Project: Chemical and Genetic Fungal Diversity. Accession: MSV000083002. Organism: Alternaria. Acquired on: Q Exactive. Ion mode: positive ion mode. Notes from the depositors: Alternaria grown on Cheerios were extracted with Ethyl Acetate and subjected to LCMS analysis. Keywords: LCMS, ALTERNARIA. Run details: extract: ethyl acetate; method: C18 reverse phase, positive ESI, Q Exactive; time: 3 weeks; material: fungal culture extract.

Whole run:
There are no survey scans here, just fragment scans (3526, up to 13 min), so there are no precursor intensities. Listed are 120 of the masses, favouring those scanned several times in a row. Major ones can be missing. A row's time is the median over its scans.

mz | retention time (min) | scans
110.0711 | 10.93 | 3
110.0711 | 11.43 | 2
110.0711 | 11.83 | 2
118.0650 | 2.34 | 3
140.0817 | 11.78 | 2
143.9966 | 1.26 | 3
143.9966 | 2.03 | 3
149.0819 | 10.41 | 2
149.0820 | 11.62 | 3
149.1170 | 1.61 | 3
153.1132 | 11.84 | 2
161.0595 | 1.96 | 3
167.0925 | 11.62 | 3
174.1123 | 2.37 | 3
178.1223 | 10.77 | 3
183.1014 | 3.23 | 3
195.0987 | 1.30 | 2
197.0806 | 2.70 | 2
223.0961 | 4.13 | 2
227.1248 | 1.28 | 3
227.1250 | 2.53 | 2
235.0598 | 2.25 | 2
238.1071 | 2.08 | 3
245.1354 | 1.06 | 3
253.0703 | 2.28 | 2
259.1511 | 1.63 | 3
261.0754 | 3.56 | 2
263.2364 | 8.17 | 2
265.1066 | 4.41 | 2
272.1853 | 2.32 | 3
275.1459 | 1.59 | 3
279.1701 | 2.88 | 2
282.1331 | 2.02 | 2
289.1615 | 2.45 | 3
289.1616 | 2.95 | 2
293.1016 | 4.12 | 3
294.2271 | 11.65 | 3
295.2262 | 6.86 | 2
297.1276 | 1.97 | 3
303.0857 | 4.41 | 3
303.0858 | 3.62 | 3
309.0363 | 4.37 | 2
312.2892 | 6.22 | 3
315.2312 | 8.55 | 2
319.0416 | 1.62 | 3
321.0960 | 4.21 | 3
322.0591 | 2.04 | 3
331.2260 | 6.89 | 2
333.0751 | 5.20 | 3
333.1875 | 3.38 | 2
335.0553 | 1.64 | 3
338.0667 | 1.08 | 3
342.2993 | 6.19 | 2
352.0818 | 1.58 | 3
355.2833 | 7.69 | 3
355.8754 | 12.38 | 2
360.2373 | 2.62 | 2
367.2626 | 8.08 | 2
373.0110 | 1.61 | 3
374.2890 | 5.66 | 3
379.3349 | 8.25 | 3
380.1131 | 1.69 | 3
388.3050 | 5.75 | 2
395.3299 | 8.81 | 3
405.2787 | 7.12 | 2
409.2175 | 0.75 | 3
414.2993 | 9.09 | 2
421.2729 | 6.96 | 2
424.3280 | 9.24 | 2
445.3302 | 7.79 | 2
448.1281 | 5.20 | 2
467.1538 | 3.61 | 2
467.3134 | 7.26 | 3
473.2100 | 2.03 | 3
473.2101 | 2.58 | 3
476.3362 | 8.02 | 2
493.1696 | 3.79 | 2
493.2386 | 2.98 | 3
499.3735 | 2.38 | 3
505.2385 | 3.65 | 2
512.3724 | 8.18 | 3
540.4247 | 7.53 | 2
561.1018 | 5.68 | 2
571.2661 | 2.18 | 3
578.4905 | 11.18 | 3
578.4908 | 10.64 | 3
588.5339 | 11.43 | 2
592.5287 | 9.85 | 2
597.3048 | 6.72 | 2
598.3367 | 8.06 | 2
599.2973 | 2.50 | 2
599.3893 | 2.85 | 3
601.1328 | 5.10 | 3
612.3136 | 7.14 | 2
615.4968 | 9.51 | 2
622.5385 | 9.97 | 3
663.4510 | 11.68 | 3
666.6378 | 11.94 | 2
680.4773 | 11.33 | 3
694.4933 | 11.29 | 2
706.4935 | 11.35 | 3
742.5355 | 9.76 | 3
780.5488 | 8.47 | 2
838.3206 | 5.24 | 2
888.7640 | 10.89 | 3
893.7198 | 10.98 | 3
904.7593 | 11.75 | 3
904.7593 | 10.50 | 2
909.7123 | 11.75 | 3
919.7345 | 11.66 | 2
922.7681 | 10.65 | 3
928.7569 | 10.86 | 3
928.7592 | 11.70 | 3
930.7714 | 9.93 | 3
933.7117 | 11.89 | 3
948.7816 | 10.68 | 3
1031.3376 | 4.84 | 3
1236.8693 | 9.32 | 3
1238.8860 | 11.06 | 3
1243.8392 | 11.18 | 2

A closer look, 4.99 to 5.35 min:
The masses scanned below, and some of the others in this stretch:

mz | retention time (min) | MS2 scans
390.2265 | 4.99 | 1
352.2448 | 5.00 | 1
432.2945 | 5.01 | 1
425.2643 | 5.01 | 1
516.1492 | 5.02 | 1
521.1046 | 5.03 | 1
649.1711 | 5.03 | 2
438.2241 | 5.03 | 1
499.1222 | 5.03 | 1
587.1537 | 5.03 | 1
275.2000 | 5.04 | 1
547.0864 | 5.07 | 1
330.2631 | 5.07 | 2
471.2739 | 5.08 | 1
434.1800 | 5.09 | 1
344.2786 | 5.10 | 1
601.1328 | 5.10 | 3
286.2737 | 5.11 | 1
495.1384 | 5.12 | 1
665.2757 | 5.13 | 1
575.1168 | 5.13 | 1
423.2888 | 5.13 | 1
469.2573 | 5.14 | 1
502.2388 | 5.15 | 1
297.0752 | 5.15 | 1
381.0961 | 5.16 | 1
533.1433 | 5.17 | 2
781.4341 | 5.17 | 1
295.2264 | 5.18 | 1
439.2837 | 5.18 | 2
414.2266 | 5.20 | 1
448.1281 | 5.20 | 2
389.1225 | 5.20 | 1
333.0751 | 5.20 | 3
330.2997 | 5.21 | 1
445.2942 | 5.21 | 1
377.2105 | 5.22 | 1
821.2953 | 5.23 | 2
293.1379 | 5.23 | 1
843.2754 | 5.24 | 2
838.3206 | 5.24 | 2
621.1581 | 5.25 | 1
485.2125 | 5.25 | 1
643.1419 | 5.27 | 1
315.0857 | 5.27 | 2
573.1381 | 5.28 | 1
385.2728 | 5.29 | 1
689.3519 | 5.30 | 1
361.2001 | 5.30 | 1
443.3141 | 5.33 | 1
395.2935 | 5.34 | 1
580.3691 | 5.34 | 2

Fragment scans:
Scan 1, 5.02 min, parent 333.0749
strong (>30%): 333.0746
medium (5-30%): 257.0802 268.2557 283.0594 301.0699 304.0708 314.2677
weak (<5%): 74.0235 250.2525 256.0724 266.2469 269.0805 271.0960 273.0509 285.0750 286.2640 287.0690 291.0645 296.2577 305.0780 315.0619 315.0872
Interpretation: Best ion formula, uncertain: C20H13O5+.

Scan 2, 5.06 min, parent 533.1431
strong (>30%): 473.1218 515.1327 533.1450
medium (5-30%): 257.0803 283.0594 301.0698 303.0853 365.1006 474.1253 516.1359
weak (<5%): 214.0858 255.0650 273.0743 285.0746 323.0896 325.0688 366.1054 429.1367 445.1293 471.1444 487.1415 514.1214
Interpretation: C29H25O10+; most likely C29H24O10 as [M+H]+. No structure assigned.
Annotated peaks: m/z 533.1450 precursor; m/z 515.1327 C29H23O9+ (loss of H2O); m/z 473.1218 C27H21O8+ (loss of C2H4O2); m/z 365.1006 C21H17O6+; m/z 303.0853 C16H15O6+; m/z 301.0698 C16H13O6+; m/z 283.0594 C16H11O5+; m/z 257.0803 C15H13O4+

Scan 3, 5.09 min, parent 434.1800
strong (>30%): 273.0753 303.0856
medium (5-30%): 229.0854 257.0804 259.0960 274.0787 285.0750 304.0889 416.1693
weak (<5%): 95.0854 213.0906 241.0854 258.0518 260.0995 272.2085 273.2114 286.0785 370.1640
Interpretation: C22H28NO8+; most likely C22H27NO8 as [M+H]+. No structure assigned.
Annotated peaks: m/z 416.1693 C22H26NO7+ (loss of H2O); m/z 370.1640 C21H24NO5+ (loss of CH2O2 + H2O); m/z 303.0856 C16H15O6+; m/z 285.0750 C16H13O5+; m/z 273.0753 C15H13O5+; m/z 259.0960 C15H15O4+; m/z 257.0804 C15H13O4+; m/z 229.0854 C14H13O3+

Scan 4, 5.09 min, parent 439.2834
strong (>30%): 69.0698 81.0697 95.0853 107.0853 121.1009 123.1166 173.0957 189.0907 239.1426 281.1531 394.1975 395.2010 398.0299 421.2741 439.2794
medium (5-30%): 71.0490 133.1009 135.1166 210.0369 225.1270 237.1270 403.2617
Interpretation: The ion is C28H39O4+. A better scan would help confirm this.
Annotated peaks: m/z 439.2794 precursor; m/z 421.2741 C28H37O3+ (loss of H2O); m/z 403.2617 C28H35O2+ (loss of 2 H2O); m/z 281.1531 C19H21O2+; m/z 239.1426 C17H19O+; m/z 237.1270 C17H17O+; m/z 225.1270 C16H17O+; m/z 189.0907 C12H13O2+; m/z 173.0957 C12H13O+; m/z 135.1166 C10H15+; m/z 133.1009 C10H13+; m/z 123.1166 C9H15+; m/z 121.1009 C9H13+; m/z 107.0853 C8H11+; m/z 95.0853 C7H11+; m/z 81.0697 C6H9+; m/z 71.0490 C4H7O+; m/z 69.0698 C5H9+

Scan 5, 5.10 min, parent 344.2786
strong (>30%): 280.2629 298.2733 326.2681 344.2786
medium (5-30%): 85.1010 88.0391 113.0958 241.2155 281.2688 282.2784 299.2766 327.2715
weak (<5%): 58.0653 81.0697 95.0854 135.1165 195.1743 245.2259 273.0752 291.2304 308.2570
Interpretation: The ion is C19H38NO4+.
Annotated peaks: m/z 344.2786 precursor; m/z 326.2681 C19H36NO3+ (loss of H2O); m/z 298.2733 C18H36NO2+ (loss of CH2O2); m/z 282.2784 C18H36NO+ (loss of CH2O3); m/z 280.2629 C18H34NO+ (loss of CH2O2 + H2O); m/z 241.2155 C15H29O2+; m/z 113.0958 C7H13O+; m/z 95.0854 C7H11+; m/z 88.0391 C3H6NO2+; m/z 85.1010 C6H13+; m/z 81.0697 C6H9+; m/z 58.0653 C3H8N+

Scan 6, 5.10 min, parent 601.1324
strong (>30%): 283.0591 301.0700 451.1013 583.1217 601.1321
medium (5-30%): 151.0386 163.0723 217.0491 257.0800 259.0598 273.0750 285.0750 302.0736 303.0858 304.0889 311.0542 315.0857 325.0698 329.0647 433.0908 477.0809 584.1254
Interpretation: The ion is C32H25O12+.
Annotated peaks: m/z 601.1321 precursor; m/z 583.1217 C32H23O11+ (loss of H2O); m/z 477.0809 C25H17O10+; m/z 451.1013 C24H19O9+; m/z 433.0908 C24H17O8+; m/z 329.0647 C17H13O7+; m/z 325.0698 C18H13O6+; m/z 315.0857 C17H15O6+; m/z 311.0542 C17H11O6+; m/z 303.0858 C16H15O6+; m/z 301.0700 C16H13O6+; m/z 285.0750 C16H13O5+; m/z 283.0591 C16H11O5+; m/z 273.0750 C15H13O5+; m/z 259.0598 C14H11O5+; m/z 257.0800 C15H13O4+; m/z 217.0491 C12H9O4+; m/z 151.0386 C8H7O3+

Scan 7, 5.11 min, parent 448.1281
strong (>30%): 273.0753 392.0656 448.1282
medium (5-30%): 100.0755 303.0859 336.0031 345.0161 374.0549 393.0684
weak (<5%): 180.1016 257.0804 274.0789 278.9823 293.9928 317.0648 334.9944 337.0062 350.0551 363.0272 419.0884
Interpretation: Reads as metal adduct ion.

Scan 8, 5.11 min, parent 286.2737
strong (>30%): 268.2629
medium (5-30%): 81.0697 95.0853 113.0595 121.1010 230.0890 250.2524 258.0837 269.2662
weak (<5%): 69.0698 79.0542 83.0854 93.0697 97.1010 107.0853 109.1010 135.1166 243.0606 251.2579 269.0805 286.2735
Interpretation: C17H36NO2+; most likely C17H35NO2 as [M+H]+. No structure assigned.
Annotated peaks: m/z 286.2735 precursor; m/z 268.2629 C17H34NO+ (loss of H2O); m/z 250.2524 C17H32N+ (loss of 2 H2O); m/z 121.1010 C9H13+; m/z 113.0595 C6H9O2+; m/z 95.0853 C7H11+; m/z 83.0854 C6H11+; m/z 81.0697 C6H9+

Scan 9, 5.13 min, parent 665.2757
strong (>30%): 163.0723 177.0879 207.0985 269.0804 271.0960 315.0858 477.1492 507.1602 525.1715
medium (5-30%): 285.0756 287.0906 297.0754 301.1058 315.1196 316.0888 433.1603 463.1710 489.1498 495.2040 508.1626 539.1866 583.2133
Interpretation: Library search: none. Formula: undetermined.

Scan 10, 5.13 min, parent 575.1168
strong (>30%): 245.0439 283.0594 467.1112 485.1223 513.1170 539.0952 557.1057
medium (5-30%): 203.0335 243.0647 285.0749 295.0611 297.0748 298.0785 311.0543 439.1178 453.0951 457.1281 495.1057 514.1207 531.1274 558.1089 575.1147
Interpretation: C30H23O12+; most likely C30H22O12 as [M+H]+. No structure assigned.
Annotated peaks: m/z 575.1147 precursor; m/z 557.1057 C30H21O11+ (loss of H2O); m/z 539.0952 C30H19O10+ (loss of 2 H2O); m/z 531.1274 C29H23O10+ (loss of CO2); m/z 513.1170 C29H21O9+ (loss of CH2O3); m/z 495.1057 C29H19O8+ (loss of CH4O4); m/z 485.1223 C28H21O8+ (loss of C2H2O4); m/z 467.1112 C28H19O7+; m/z 457.1281 C27H21O7+; m/z 453.0951 C27H17O7+; m/z 439.1178 C27H19O6+; m/z 311.0543 C17H11O6+; m/z 297.0748 C17H13O5+; m/z 285.0749 C16H13O5+; m/z 283.0594 C16H11O5+; m/z 245.0439 C13H9O5+; m/z 243.0647 C14H11O4+; m/z 203.0335 C11H7O4+

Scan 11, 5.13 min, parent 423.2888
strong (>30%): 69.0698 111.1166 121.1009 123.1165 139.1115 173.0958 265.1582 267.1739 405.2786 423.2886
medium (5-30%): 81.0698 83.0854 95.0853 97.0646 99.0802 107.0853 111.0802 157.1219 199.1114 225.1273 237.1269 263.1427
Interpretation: Best ion formula, uncertain: C28H39O3+.
Annotated peaks: m/z 423.2886 precursor; m/z 405.2786 C28H37O2+ (loss of H2O); m/z 267.1739 C19H23O+; m/z 265.1582 C19H21O+; m/z 263.1427 C19H19O+; m/z 237.1269 C17H17O+; m/z 225.1273 C16H17O+; m/z 199.1114 C14H15O+; m/z 173.0958 C12H13O+; m/z 157.1219 C9H17O2+; m/z 139.1115 C9H15O+; m/z 123.1165 C9H15+; m/z 121.1009 C9H13+; m/z 111.1166 C8H15+; m/z 111.0802 C7H11O+; m/z 107.0853 C8H11+; m/z 99.0802 C6H11O+; m/z 97.0646 C6H9O+; m/z 95.0853 C7H11+; m/z 83.0854 C6H11+; m/z 81.0698 C6H9+; m/z 69.0698 C5H9+

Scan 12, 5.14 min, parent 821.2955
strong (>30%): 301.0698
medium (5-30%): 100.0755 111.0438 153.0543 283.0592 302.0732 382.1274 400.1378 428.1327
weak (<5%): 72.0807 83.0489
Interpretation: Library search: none. Formula: undetermined. By mass alone: 153.0543 C8H9O3+, 111.0438 C6H7O2+, 100.0755 C5H10NO+.

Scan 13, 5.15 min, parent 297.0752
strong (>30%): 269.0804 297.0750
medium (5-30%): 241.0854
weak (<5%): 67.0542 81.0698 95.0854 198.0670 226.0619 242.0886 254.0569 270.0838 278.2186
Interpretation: The ion is C17H13O5+.
Annotated peaks: m/z 297.0750 precursor; m/z 269.0804 C16H13O4+ (loss of CO); m/z 241.0854 C15H13O3+ (loss of C2O2)

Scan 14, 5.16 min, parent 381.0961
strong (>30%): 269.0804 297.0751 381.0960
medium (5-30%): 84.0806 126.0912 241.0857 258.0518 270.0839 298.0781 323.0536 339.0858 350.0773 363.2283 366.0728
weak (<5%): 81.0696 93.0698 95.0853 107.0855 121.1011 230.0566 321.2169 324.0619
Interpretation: C21H17O7+; most likely C21H16O7 as [M+H]+. No structure assigned.
Annotated peaks: m/z 381.0960 precursor; m/z 350.0773 C20H14O6+•; m/z 339.0858 C19H15O6+ (loss of C2H2O); m/z 323.0536 C18H11O6+ (loss of C3H6O); m/z 297.0751 C17H13O5+ (loss of C4H4O2); m/z 269.0804 C16H13O4+; m/z 258.0518 C14H10O5+•; m/z 241.0857 C15H13O3+
Structure candidates for C21H16O7 [M+H]+, most likely first: COc1ccc(-c2oc3cc(C)oc(=O)c3c2-c2c(O)cc(C)oc2=O)cc1 44%; something else 56%

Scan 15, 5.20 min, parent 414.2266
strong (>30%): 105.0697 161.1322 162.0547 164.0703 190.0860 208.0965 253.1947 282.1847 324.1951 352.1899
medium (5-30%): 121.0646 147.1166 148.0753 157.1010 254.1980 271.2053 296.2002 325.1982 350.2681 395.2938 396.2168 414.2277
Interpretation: The ion is C24H32NO5+.
Annotated peaks: m/z 414.2277 precursor; m/z 396.2168 C24H30NO4+ (loss of H2O); m/z 352.1899 C22H26NO3+ (loss of C2H6O2); m/z 324.1951 C21H26NO2+ (loss of C3H6O3); m/z 296.2002 C20H26NO+; m/z 282.1847 C19H24NO+; m/z 271.2053 C19H27O+; m/z 253.1947 C19H25+; m/z 208.0965 C11H14NO3+; m/z 190.0860 C11H12NO2+; m/z 164.0703 C9H10NO2+; m/z 162.0547 C9H8NO2+; m/z 161.1322 C12H17+; m/z 157.1010 C12H13+; m/z 148.0753 C9H10NO+; m/z 147.1166 C11H15+; m/z 121.0646 C8H9O+; m/z 105.0697 C8H9+

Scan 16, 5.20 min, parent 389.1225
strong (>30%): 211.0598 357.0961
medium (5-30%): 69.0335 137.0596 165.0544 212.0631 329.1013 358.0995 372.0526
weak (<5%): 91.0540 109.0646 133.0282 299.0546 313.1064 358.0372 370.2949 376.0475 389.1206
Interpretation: C20H20O8, seen as [M+H]+. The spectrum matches 3-O-methylfunicone, O=c1c(C(=O)c2c(OC)cc(OC)cc2C(=O)OC)coc(C=CC)c1OC (MSI level 2).
Annotated peaks: m/z 389.1206 precursor; m/z 357.0961 C19H17O7+ (loss of CH4O); m/z 329.1013 C18H17O6+ (loss of C2H4O2); m/z 313.1064 C18H17O5+ (loss of C2H4O3); m/z 299.0546 C16H11O6+ (loss of C4H10O2); m/z 211.0598 C10H11O5+; m/z 165.0544 C9H9O3+; m/z 137.0596 C8H9O2+; m/z 133.0282 C8H5O2+; m/z 109.0646 C7H9O+; m/z 91.0540 C7H7+; m/z 69.0335 C4H5O+

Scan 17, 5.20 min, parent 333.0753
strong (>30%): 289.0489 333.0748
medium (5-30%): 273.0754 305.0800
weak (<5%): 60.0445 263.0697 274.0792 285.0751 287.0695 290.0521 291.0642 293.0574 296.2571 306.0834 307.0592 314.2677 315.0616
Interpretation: The ion is C20H13O5+.
Annotated peaks: m/z 333.0748 precursor; m/z 305.0800 C19H13O4+ (loss of CO); m/z 287.0695 C19H11O3+ (loss of CH2O2); m/z 263.0697 C17H11O3+ (loss of C3H2O2)
Structure candidates for C20H12O5 [M+H]+, most likely first: 1,4,9-trihydroxy-1,2-dihydroperylene-3,10-dione, O=c1ccc2c3c(c4ccc(O)c5c(=O)ccc2c45)C(O)CC(O)=c13 16%; something else 84%

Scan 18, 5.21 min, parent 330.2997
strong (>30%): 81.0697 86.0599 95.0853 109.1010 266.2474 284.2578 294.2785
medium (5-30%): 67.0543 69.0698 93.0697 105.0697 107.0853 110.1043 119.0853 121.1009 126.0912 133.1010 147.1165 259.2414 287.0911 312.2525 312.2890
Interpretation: Best ion formula, uncertain: C19H40NO3+.
Annotated peaks: m/z 312.2890 C19H38NO2+ (loss of H2O); m/z 294.2785 C19H36NO+ (loss of 2 H2O); m/z 284.2578 C17H34NO2+ (loss of C2H6O); m/z 266.2474 C17H32NO+; m/z 259.2414 C19H31+; m/z 147.1165 C11H15+; m/z 133.1010 C10H13+; m/z 126.0912 C7H12NO+; m/z 121.1009 C9H13+; m/z 119.0853 C9H11+; m/z 109.1010 C8H13+; m/z 107.0853 C8H11+; m/z 105.0697 C8H9+; m/z 95.0853 C7H11+; m/z 93.0697 C7H9+; m/z 86.0599 C4H8NO+; m/z 81.0697 C6H9+; m/z 69.0698 C5H9+; m/z 67.0543 C5H7+

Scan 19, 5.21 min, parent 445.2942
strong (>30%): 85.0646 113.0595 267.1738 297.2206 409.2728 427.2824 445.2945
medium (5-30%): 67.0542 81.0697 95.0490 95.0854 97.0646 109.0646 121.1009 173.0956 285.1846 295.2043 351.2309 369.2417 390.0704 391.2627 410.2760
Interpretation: The ion is C27H41O5+.
Annotated peaks: m/z 445.2945 precursor; m/z 427.2824 C27H39O4+ (loss of H2O); m/z 409.2728 C27H37O3+ (loss of 2 H2O); m/z 391.2627 C27H35O2+ (loss of 3 H2O); m/z 369.2417 C24H33O3+ (loss of C3H8O2); m/z 351.2309 C24H31O2+; m/z 297.2206 C21H29O+; m/z 295.2043 C21H27O+; m/z 285.1846 C19H25O2+; m/z 267.1738 C19H23O+; m/z 173.0956 C12H13O+; m/z 121.1009 C9H13+; m/z 113.0595 C6H9O2+; m/z 109.0646 C7H9O+; m/z 97.0646 C6H9O+; m/z 95.0854 C7H11+; m/z 95.0490 C6H7O+; m/z 85.0646 C5H9O+; m/z 81.0697 C6H9+; m/z 67.0542 C5H7+

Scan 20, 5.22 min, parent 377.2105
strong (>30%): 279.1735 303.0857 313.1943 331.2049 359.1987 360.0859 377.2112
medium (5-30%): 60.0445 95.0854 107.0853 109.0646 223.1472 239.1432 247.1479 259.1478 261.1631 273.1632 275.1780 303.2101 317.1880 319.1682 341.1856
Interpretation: The ion is C25H29O3+.
Annotated peaks: m/z 377.2112 precursor; m/z 359.1987 C25H27O2+ (loss of H2O); m/z 331.2049 C24H27O+ (loss of CH2O2); m/z 319.1682 C22H23O2+ (loss of C3H6O); m/z 313.1943 C24H25+ (loss of CH2O2 + H2O); m/z 303.2101 C23H27+ (loss of C2H2O3); m/z 279.1735 C20H23O+ (loss of C5H6O2); m/z 275.1780 C21H23+; m/z 273.1632 C21H21+; m/z 261.1631 C20H21+; m/z 259.1478 C20H19+; m/z 247.1479 C19H19+; m/z 239.1432 C17H19O+; m/z 223.1472 C17H19+; m/z 109.0646 C7H9O+; m/z 107.0853 C8H11+; m/z 95.0854 C7H11+

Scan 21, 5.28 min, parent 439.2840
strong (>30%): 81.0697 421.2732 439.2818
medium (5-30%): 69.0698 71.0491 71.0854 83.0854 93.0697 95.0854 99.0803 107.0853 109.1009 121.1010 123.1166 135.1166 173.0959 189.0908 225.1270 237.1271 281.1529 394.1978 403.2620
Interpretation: The ion is C28H39O4+.
Annotated peaks: m/z 439.2818 precursor; m/z 421.2732 C28H37O3+ (loss of H2O); m/z 403.2620 C28H35O2+ (loss of 2 H2O); m/z 281.1529 C19H21O2+; m/z 237.1271 C17H17O+; m/z 225.1270 C16H17O+; m/z 189.0908 C12H13O2+; m/z 173.0959 C12H13O+; m/z 135.1166 C10H15+; m/z 123.1166 C9H15+; m/z 121.1010 C9H13+; m/z 109.1009 C8H13+; m/z 107.0853 C8H11+; m/z 99.0803 C6H11O+; m/z 95.0854 C7H11+; m/z 93.0697 C7H9+; m/z 83.0854 C6H11+; m/z 81.0697 C6H9+; m/z 71.0854 C5H11+; m/z 71.0491 C4H7O+; m/z 69.0698 C5H9+

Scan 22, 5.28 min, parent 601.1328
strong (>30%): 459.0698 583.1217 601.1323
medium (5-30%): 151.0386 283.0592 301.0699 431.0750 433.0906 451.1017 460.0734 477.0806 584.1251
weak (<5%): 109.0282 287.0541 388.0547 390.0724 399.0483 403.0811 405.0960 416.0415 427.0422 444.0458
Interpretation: C32H25O12+; most likely C32H24O12 as [M+H]+. No structure assigned.
Annotated peaks: m/z 601.1323 precursor; m/z 583.1217 C32H23O11+ (loss of H2O); m/z 477.0806 C25H17O10+; m/z 459.0698 C25H15O9+; m/z 451.1017 C24H19O9+; m/z 433.0906 C24H17O8+; m/z 431.0750 C24H15O8+; m/z 403.0811 C23H15O7+; m/z 301.0699 C16H13O6+; m/z 283.0592 C16H11O5+; m/z 151.0386 C8H7O3+; m/z 109.0282 C6H5O2+

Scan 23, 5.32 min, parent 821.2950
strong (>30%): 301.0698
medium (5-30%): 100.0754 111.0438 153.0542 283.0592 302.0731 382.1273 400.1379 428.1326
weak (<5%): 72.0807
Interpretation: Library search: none. Formula: undetermined. By mass alone: 153.0542 C8H9O3+, 111.0438 C6H7O2+, 100.0754 C5H10NO+.

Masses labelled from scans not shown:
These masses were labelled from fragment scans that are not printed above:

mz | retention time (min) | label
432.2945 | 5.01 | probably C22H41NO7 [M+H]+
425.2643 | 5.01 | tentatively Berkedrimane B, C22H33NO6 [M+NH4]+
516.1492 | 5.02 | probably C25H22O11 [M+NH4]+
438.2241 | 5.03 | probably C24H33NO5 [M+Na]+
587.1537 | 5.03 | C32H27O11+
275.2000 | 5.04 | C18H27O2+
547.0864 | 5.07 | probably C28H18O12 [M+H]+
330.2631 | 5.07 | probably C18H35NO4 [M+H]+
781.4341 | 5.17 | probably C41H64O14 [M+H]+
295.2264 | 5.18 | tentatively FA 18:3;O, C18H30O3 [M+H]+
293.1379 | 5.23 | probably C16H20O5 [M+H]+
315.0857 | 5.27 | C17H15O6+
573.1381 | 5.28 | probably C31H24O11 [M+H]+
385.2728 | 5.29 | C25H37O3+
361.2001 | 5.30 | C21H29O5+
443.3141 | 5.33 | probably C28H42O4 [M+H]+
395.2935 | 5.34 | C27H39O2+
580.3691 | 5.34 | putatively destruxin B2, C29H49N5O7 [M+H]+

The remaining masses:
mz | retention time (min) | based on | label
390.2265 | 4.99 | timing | probably [M+H-H2O]+ of the molecule that gives 425.2643 (tentatively Berkedrimane B)
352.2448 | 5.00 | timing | probably [M+Na]+ of the molecule that gives 330.2631 (C18H35NO4)
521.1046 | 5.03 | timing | probably [M+Na]+ of the molecule that gives 516.1492 (C25H22O11)
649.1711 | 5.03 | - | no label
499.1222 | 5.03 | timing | probably [M+H]+ of the molecule that gives 516.1492 (C25H22O11)
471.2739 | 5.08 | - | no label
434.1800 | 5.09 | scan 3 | probably C22H27NO8 [M+H]+
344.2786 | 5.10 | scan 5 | C19H38NO4+
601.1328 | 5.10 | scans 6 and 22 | probably C32H24O12 [M+H]+
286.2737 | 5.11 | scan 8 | probably C17H35NO2 [M+H]+
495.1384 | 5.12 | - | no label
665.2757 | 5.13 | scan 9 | no label
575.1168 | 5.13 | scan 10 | probably C30H22O12 [M+H]+
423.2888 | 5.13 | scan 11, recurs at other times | tentatively C28H39O3+ (perhaps background, or a peak's tail)
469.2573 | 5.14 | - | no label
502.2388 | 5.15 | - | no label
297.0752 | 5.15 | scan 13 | C17H13O5+
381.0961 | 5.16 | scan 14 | probably C21H16O7 [M+H]+
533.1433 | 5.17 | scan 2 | probably C29H24O10 [M+H]+
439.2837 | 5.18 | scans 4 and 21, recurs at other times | probably C28H39O4+ (perhaps background, or a peak's tail)
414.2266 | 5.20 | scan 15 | C24H32NO5+
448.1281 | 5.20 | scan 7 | probably a metal adduct ion
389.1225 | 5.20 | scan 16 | putatively 3-O-methylfunicone, C20H20O8 [M+H]+
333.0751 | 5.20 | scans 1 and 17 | tentatively C20H13O5+
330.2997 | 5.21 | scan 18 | tentatively C19H40NO3+
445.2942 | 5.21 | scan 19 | C27H41O5+
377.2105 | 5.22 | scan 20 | C25H29O3+
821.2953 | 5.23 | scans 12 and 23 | no label
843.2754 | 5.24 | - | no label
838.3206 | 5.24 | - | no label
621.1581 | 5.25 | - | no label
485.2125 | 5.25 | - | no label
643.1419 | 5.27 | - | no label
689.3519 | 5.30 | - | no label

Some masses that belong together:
- At 5.01 min, 2 masses probably come from one molecule, tentatively Berkedrimane B (C22H33NO6): 425.2643 [M+NH4]+ and 390.2265 [M+H-H2O]+.
- At 5.02 min, 3 masses probably come from one molecule, C25H22O11: 516.1492 [M+NH4]+, 499.1222 [M+H]+ and 521.1046 [M+Na]+.
- At 5.07 min, 2 masses probably come from one molecule, C18H35NO4: 330.2631 [M+H]+ and 352.2448 [M+Na]+.